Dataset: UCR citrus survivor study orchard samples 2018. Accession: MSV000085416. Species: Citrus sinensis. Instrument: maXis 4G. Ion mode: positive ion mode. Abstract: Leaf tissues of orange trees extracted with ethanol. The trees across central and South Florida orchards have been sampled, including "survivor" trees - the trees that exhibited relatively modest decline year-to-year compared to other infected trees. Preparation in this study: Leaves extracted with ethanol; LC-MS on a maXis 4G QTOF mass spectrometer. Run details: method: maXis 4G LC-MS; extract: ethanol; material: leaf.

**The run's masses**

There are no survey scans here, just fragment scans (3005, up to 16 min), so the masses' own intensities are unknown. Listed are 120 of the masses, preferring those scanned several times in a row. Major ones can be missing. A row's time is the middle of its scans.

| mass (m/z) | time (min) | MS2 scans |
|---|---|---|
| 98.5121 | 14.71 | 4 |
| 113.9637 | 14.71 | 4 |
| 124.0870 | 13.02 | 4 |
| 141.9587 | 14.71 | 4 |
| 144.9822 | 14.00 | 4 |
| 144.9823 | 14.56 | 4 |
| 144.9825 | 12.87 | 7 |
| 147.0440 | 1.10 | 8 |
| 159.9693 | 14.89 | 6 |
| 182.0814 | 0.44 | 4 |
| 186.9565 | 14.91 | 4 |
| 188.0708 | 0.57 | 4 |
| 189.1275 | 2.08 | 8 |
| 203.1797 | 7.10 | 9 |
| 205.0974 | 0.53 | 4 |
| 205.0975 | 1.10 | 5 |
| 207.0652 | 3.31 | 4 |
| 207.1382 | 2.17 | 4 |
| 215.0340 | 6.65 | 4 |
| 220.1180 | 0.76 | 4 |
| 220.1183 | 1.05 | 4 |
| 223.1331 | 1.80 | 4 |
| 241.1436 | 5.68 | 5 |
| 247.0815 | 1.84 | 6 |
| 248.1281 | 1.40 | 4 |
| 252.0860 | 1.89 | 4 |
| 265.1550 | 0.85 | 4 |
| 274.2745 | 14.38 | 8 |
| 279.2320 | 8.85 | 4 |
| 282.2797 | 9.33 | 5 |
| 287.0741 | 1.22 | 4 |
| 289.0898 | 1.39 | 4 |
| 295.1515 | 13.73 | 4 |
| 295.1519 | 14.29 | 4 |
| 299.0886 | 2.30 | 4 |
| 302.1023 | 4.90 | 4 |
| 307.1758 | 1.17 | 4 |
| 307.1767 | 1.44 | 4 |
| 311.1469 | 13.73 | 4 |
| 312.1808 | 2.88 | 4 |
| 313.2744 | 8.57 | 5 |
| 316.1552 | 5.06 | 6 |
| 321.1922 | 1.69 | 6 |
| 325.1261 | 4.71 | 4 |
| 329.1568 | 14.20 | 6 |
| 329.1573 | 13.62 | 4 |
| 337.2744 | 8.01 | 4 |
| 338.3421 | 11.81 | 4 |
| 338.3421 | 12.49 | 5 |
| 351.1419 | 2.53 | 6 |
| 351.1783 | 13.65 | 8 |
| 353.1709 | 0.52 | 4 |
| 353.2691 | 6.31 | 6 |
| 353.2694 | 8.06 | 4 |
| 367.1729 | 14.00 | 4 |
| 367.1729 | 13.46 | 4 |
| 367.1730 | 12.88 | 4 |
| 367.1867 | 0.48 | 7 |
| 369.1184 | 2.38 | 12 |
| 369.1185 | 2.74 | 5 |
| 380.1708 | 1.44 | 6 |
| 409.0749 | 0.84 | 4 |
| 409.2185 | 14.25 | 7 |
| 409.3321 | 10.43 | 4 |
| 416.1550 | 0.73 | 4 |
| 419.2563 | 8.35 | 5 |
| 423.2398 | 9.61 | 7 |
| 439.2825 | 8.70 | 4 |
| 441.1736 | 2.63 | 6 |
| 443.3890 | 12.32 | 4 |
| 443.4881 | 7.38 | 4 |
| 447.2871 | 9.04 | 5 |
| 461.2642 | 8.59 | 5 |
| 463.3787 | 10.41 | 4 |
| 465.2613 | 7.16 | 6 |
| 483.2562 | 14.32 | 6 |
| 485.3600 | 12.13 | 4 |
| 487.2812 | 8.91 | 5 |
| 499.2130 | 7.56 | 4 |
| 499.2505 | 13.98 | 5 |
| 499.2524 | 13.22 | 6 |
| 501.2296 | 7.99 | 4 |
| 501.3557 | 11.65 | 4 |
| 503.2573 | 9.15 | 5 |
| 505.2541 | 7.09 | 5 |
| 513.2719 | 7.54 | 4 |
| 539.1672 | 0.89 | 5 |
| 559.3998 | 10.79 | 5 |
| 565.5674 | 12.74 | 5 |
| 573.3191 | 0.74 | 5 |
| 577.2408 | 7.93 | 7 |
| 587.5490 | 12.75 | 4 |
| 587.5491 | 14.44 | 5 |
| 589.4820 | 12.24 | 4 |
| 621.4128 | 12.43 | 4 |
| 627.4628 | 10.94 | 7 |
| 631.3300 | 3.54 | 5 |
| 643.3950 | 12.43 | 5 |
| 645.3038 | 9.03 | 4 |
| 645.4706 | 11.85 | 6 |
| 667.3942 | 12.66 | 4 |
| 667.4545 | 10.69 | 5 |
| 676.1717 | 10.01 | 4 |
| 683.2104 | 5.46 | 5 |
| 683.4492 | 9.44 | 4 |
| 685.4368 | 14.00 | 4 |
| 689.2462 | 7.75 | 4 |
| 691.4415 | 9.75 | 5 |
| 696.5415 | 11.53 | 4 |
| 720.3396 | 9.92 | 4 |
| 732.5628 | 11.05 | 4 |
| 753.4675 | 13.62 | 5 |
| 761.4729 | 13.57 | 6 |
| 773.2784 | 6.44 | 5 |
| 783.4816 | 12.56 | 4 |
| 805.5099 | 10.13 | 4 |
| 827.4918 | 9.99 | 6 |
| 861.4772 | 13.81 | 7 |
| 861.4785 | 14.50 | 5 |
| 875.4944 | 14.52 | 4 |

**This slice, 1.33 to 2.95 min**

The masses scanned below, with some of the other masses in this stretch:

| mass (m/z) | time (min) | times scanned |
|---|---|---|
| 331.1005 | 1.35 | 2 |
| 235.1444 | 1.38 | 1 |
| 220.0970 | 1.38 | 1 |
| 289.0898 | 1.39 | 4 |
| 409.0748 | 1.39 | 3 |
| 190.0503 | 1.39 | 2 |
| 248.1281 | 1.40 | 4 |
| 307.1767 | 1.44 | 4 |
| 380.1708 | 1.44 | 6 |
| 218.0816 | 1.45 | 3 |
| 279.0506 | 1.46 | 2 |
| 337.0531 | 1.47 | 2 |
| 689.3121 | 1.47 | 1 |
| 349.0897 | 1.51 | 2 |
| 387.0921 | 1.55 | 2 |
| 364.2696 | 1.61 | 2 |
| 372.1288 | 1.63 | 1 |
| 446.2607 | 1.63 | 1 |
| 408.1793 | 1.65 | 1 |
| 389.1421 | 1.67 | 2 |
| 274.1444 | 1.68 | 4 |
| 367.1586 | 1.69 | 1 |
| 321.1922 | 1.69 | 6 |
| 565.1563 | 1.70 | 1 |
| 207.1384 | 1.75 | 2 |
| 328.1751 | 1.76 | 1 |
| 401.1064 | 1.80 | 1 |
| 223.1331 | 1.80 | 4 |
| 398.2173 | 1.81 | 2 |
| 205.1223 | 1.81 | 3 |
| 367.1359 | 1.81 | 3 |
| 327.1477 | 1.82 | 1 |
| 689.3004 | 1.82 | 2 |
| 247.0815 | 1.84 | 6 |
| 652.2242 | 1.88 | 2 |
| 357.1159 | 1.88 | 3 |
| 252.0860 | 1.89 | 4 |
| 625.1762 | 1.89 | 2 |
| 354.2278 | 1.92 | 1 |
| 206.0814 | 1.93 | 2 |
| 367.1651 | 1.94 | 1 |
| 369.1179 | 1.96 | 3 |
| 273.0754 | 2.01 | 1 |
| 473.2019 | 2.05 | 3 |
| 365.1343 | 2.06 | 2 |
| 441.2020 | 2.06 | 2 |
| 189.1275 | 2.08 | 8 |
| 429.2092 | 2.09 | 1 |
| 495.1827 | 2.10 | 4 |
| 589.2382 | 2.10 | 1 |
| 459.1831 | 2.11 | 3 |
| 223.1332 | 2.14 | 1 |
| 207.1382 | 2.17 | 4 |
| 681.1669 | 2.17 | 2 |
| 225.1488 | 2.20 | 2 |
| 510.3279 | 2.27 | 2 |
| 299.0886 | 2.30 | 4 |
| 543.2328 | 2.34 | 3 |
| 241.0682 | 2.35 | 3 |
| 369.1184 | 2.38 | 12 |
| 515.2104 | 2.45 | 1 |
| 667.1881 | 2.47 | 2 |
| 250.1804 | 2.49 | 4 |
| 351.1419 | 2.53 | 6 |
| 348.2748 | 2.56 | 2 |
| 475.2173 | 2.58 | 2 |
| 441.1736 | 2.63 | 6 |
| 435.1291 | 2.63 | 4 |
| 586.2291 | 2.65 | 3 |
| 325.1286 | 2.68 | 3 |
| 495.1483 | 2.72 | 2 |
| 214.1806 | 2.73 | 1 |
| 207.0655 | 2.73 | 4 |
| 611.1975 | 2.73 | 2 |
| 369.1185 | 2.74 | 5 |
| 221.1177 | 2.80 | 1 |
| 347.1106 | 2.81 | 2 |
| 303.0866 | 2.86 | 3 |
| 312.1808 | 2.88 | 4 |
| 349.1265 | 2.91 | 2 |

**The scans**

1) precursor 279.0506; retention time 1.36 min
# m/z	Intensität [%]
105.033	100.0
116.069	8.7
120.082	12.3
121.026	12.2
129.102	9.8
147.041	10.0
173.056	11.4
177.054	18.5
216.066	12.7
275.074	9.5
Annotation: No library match. No confident formula. By mass alone: 173.056 C6H9N2O4+.

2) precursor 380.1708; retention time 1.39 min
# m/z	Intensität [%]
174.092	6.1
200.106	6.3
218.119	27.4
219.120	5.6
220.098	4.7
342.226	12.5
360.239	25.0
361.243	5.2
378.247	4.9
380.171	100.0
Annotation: Ion formula probably C19H26NO7+. This scan alone may not settle the call.

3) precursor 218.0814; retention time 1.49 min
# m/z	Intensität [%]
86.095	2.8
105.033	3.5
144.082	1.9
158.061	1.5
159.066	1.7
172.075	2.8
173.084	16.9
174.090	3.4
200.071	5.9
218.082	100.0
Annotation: Assigned product ions: 200.071 C12H10NO2+, 172.075 C11H10NO+, 158.061 C10H8NO+, 144.082 C10H10N+, 105.033 C7H5O+. Tentatively 2-(1-methyl-4-oxoquinolin-2-yl)acetic acid, Cn1c(CC(=O)O)cc(=O)c2ccccc21 (C12H11NO3, [M+H]+).
Candidates for C12H11NO3 [M+H]+, with the chance of each:
  2-(1-methyl-4-oxoquinolin-2-yl)acetic acid, Cn1c(CC(=O)O)cc(=O)c2ccccc21, p=0.54
  2-(1-methyl-2-oxoquinolin-4-yl)acetic acid, Cn1c(=O)cc(CC(=O)O)c2ccccc21, p=0.06
  other, p=0.40

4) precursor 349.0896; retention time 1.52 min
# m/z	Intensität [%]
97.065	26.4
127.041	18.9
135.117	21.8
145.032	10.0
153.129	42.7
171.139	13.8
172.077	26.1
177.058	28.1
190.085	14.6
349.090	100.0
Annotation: Peaks explained: 135.117 C10H15+, 97.065 C6H9O+. Ion formula probably C15H18NaO8+.

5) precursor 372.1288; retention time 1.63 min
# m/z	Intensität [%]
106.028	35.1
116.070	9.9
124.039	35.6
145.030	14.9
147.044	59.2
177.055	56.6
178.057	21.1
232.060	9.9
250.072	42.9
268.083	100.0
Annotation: Ion formula probably C16H22NO9+.

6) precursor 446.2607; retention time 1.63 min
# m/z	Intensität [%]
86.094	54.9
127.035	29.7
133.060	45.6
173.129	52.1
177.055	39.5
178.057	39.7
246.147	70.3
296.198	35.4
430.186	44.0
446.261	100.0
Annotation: Ion formula probably C19H36N5O7+.

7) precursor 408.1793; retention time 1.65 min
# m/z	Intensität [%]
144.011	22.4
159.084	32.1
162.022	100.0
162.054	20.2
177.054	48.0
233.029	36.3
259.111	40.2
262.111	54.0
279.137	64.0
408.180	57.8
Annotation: Assigned ions: 279.137 C11H23N2O4S+, 262.111 C11H20NO4S+, 177.054 C10H9O3+, 162.022 C5H8NO3S+. [M+H]+ of C16H29N3O7S; a weak lead is CCCC(CCO)SCC(NC(=O)CCC(N)C(=O)O)C(=O)NCC(=O)O or something close to it. Likely class: Carboxylic acids and derivatives.
Candidates for C16H29N3O7S [M+H]+, with the chance of each:
  CCCC(CCO)SCC(NC(=O)CCC(N)C(=O)O)C(=O)NCC(=O)O, p=0.23
  other, p=0.77

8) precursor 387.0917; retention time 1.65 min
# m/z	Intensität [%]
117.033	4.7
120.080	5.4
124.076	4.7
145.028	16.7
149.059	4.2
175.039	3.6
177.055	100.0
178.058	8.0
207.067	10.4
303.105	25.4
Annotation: Likely formula C16H18O11 ([M+H]+, ion C16H19O11+). This scan alone may not settle the call.

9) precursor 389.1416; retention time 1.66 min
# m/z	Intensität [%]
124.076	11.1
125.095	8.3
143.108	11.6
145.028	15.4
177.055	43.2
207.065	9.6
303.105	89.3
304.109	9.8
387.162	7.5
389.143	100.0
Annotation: Peaks explained: 303.105 C11H20NaO8+, 177.055 C10H9O3+. Likely formula C15H26O10 ([M+Na]+, ion C15H26NaO10+).

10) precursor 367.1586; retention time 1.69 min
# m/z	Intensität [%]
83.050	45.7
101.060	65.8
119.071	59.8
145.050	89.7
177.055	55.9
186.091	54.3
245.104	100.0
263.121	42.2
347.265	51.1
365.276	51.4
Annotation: Ion formula probably C15H27O10+. This scan alone may not settle the call.

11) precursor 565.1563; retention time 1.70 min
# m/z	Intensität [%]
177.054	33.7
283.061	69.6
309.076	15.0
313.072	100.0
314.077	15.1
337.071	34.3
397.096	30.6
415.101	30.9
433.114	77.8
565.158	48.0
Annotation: Composition C26H29O14+; not identified further.

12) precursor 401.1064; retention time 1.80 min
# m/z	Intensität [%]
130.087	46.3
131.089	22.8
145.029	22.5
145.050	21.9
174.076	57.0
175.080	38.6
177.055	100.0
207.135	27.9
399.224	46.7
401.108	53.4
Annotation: Ion formula probably C17H21O11+. This scan alone may not settle the call.

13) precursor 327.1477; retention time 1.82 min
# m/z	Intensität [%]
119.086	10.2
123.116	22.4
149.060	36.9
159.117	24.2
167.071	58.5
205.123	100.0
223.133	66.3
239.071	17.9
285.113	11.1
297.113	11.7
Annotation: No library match. No confident formula. By mass alone: 167.071 C9H11O3+, 159.117 C12H15+, 123.116 C9H15+.

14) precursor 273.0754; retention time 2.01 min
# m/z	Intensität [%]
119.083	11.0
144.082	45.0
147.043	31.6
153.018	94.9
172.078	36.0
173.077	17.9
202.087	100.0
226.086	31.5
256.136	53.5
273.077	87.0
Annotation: Ion formula probably C15H13O5+. Possibly formed in the source. Much of the strong signal is not assigned to this ion.

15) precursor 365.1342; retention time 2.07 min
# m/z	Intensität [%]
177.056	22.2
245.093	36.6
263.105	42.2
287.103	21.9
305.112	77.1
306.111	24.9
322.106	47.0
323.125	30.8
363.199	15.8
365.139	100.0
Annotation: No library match. No confident formula. Neutral losses: C2H4O2 to 305.112.

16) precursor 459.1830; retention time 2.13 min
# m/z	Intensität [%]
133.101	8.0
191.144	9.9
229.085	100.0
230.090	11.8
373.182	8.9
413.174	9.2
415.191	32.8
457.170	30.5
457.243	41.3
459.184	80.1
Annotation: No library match. No confident formula. By mass alone: 133.101 C10H13+.

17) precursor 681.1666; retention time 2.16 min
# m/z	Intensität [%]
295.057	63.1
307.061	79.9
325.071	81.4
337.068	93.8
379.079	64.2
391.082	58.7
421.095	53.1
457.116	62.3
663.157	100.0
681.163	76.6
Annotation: Likely formula C30H32O18 ([M+H]+, ion C30H33O18+).

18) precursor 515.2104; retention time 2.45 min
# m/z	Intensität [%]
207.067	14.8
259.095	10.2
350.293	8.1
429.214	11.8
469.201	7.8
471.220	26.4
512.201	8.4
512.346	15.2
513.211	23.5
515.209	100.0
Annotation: Ion formula probably C22H36NaO12+. This scan alone may not settle the call.

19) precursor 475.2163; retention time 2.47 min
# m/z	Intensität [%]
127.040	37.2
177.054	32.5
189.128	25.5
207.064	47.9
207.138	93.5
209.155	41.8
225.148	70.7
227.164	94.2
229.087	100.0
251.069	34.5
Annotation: Likely formula C22H34O11 ([M+H]+, ion C22H35O11+).

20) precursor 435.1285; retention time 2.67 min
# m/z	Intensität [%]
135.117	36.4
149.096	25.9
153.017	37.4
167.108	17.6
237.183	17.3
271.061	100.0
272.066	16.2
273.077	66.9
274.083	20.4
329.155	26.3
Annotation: Likely formula C21H22O10 ([M+H]+, ion C21H23O10+).

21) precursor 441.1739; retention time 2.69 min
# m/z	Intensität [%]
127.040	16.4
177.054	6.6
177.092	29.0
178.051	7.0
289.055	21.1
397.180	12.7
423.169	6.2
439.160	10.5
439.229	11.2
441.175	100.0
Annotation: Ion formula probably C19H30NaO10+. This scan alone may not settle the call.

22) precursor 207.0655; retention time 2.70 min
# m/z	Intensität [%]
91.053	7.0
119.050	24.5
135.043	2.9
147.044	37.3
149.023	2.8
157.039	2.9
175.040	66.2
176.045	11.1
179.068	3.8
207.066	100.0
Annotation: Composition C11H11O4+; not identified further. This scan alone may not settle the call.

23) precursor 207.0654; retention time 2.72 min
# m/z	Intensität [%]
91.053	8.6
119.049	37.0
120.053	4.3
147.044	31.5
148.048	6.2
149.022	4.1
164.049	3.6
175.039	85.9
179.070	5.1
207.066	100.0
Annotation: Assigned ions: 175.039 C10H7O3+, 147.044 C9H7O2+, 119.049 C8H7O+. Likely Sinapic acid, COc1cc(C=CC(=O)O)cc(OC)c1O (C11H12O5, [M+H-H2O]+).
Candidates for C11H12O5 [M+H-H2O]+, with the chance of each:
  Sinapic acid, COc1cc(C=CC(=O)O)cc(OC)c1O, p=0.82
  other, p=0.18

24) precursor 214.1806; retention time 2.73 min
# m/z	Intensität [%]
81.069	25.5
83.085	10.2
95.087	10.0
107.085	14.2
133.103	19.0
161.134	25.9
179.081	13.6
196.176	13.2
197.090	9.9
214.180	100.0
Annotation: Assigned product ions: 107.085 C8H11+, 83.085 C6H11+, 81.069 C6H9+. Ion formula probably C12H24NO2+.

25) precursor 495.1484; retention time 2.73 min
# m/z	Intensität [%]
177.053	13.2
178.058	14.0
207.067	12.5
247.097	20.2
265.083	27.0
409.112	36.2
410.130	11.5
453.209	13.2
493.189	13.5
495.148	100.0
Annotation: Ion formula probably C21H28NaO12+. This scan alone may not settle the call.

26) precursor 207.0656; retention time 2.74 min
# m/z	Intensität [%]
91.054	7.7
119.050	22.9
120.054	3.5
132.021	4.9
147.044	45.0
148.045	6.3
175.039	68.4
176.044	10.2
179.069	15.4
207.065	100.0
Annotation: Tentatively Sinapic acid, COc1cc(C=CC(=O)O)cc(OC)c1O (C11H12O5, [M+H-H2O]+). This scan alone may not settle the call.
Candidates for C11H12O5 [M+H-H2O]+, with the chance of each:
  Sinapic acid, COc1cc(C=CC(=O)O)cc(OC)c1O, p=0.55
  other, p=0.45

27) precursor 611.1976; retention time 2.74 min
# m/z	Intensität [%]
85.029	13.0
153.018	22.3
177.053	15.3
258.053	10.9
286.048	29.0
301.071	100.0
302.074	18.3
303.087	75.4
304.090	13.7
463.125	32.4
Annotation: Peaks explained: 303.087 C16H15O6+, 301.071 C16H13O6+. [M+H]+ of C28H34O15; probably Hesperidin, COc1ccc(C2CC(=O)c3c(O)cc(OC4OC(COC5OC(C)C(O)C(O)C5O)C(O)C(O)C4O)cc3O2)cc1O or a near isomer.
Candidates for C28H34O15 [M+H]+, with the chance of each:
  Hesperidin, COc1ccc(C2CC(=O)c3c(O)cc(OC4OC(COC5OC(C)C(O)C(O)C5O)C(O)C(O)C4O)cc3O2)cc1O, p=0.35
  Neohesperidin, COc1ccc(C2CC(=O)c3c(O)cc(OC4OC(CO)C(O)C(O)C4OC4OC(C)C(O)C(O)C4O)cc3O2)cc1O, p=0.04
  Clematin, COc1cc(C2CC(=O)c3c(O)cc(OC4OC(COC5OC(C)C(O)C(O)C5O)C(O)C(O)C4O)cc3O2)ccc1O, p=0.04
  COc1ccc(C=CC(=O)c2c(O)cc(OC3OC(CO)C(O)C(O)C3OC3OC(C)C(O)C(O)C3O)cc2O)cc1O, p=0.04
  other, p=0.53

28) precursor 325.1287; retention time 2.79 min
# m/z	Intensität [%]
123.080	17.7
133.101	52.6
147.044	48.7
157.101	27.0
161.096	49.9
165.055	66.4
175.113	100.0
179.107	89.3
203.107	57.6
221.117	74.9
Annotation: Fragment formulas: 221.117 C13H17O3+, 179.107 C11H15O2+, 175.113 C12H15O+, 165.055 C9H9O3+. Likely formula C16H20O7 ([M+H]+, ion C16H21O7+).

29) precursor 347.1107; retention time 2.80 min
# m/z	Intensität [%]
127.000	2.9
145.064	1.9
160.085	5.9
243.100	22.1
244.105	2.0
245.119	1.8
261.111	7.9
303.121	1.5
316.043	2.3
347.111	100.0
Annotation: Fragment formulas: 303.121 C15H20NaO5+, 145.064 C10H9O+, 127.000 C3H4NaO4+. Ion formula probably C16H20NaO7+.

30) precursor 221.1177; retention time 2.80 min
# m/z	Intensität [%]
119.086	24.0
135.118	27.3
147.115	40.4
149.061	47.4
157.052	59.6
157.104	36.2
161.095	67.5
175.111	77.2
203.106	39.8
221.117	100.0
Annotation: Fragments: 203.106 C13H15O2+, 161.095 C11H13O+, 149.061 C9H9O2+, 135.118 C10H15+. Ion formula probably C13H17O3+.

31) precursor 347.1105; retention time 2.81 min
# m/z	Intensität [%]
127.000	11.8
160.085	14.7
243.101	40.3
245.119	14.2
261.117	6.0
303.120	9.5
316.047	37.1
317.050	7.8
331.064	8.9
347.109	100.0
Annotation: Ion formula probably C16H20NaO7+.

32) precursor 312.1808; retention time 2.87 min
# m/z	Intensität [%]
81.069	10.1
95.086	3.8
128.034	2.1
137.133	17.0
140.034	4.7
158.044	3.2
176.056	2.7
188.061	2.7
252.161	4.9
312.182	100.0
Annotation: Likely formula C16H25NO5 ([M+H]+, ion C16H26NO5+).

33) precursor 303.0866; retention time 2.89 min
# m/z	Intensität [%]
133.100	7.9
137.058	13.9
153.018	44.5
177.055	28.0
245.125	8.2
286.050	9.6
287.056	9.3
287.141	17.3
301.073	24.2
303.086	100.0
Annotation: Assigned product ions: 287.056 C15H11O6+, 177.055 C10H9O3+, 153.018 C7H5O4+. Composition C16H15O6+; not identified further.

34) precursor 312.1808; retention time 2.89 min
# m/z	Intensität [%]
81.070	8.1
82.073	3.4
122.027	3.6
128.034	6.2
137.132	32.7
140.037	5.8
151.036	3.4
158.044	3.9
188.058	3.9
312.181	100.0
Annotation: Assigned product ions: 158.044 C6H8NO4+, 137.132 C10H17+, 128.034 C5H6NO3+, 81.070 C6H9+. Likely formula C16H25NO5 ([M+H]+, ion C16H26NO5+).

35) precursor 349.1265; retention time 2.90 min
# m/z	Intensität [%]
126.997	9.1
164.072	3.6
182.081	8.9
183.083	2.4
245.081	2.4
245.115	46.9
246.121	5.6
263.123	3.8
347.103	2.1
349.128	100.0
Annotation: Fragments: 245.115 C13H18NaO3+, 245.081 C14H13O4+. Ion formula probably C16H22NaO7+.

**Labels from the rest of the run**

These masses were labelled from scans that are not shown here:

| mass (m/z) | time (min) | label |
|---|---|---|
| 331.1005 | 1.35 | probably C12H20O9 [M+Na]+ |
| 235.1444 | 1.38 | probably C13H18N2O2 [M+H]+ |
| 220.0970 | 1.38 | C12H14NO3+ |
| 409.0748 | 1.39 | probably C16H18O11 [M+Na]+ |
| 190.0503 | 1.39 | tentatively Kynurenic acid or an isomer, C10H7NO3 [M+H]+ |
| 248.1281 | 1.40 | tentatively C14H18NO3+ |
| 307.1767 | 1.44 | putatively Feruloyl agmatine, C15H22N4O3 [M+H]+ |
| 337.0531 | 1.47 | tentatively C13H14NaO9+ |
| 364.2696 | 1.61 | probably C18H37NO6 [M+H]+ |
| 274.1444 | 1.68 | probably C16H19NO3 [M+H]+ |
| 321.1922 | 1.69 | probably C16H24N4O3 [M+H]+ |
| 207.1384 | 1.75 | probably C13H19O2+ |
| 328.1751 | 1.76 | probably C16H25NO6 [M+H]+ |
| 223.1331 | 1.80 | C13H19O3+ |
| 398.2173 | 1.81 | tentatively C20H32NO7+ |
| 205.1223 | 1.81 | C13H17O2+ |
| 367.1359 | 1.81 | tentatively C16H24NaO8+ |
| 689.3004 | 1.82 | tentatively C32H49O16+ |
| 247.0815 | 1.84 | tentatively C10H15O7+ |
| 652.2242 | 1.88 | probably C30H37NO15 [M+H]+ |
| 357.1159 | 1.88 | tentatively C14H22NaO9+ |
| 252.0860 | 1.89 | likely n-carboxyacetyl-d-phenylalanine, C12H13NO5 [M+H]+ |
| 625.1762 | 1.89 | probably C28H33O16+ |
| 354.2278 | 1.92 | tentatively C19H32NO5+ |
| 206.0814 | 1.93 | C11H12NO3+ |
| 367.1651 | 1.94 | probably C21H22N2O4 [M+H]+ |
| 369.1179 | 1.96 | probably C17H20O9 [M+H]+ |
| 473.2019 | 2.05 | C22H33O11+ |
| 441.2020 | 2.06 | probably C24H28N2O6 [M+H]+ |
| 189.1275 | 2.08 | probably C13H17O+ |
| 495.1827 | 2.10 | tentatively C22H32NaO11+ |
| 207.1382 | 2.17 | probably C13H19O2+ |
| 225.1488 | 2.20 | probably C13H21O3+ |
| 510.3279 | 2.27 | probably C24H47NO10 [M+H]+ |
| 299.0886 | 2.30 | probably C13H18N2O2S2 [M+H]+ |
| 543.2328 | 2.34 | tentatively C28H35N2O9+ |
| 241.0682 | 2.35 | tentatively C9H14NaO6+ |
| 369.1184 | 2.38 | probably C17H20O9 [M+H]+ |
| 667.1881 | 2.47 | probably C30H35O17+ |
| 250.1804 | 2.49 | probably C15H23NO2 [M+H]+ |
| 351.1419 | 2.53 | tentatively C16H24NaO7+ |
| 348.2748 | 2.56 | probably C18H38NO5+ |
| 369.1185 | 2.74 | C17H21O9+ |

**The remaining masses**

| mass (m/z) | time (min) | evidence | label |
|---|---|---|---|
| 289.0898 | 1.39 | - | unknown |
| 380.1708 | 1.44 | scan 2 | tentatively C19H26NO7+ |
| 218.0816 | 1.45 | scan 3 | tentatively 2-(1-methyl-4-oxoquinolin-2-yl)acetic acid, C12H11NO3 [M+H]+ |
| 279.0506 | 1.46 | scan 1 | unknown |
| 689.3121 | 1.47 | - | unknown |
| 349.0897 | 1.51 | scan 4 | tentatively C15H18NaO8+ |
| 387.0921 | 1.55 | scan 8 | probably C16H18O11 [M+H]+ |
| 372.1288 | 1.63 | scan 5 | tentatively C16H22NO9+ |
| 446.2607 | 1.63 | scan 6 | tentatively C19H36N5O7+ |
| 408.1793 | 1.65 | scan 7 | tentatively CCCC(CCO)SCC(NC(=O)CCC(N)C(=O)O)C(=O)NCC(=O)O or an isomer, C16H29N3O7S [M+H]+ |
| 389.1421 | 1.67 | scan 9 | probably C15H26O10 [M+Na]+ |
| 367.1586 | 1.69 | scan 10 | tentatively C15H27O10+ |
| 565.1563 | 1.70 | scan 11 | probably C26H29O14+ |
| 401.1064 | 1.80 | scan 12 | tentatively C17H21O11+ |
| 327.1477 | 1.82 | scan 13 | unknown |
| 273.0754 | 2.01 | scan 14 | tentatively C15H13O5+ (the spectrum may be mixed) |
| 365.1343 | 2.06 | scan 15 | unknown |
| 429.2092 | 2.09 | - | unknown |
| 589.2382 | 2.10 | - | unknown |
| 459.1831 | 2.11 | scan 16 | unknown |
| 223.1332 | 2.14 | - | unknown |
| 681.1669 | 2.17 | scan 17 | probably C30H32O18 [M+H]+ |
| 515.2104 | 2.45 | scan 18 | tentatively C22H36NaO12+ |
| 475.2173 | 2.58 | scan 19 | probably C22H34O11 [M+H]+ |
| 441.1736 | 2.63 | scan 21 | tentatively C19H30NaO10+ |
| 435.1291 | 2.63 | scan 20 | probably C21H22O10 [M+H]+ |
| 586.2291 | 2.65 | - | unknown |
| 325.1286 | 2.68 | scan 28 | probably C16H20O7 [M+H]+ |
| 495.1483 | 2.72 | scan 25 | tentatively C21H28NaO12+ |
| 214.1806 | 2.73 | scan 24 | tentatively C12H24NO2+ |
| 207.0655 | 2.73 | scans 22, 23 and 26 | likely Sinapic acid, C11H12O5 [M+H-H2O]+ |
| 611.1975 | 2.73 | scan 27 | likely Hesperidin or an isomer, C28H34O15 [M+H]+ |
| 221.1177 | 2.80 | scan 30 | tentatively C13H17O3+ |
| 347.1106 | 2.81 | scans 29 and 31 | tentatively C16H20NaO7+ |
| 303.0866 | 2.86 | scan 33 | probably C16H15O6+ |
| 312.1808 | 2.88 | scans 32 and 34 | probably C16H25NO5 [M+H]+ |
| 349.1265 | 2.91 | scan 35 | tentatively C16H22NaO7+ |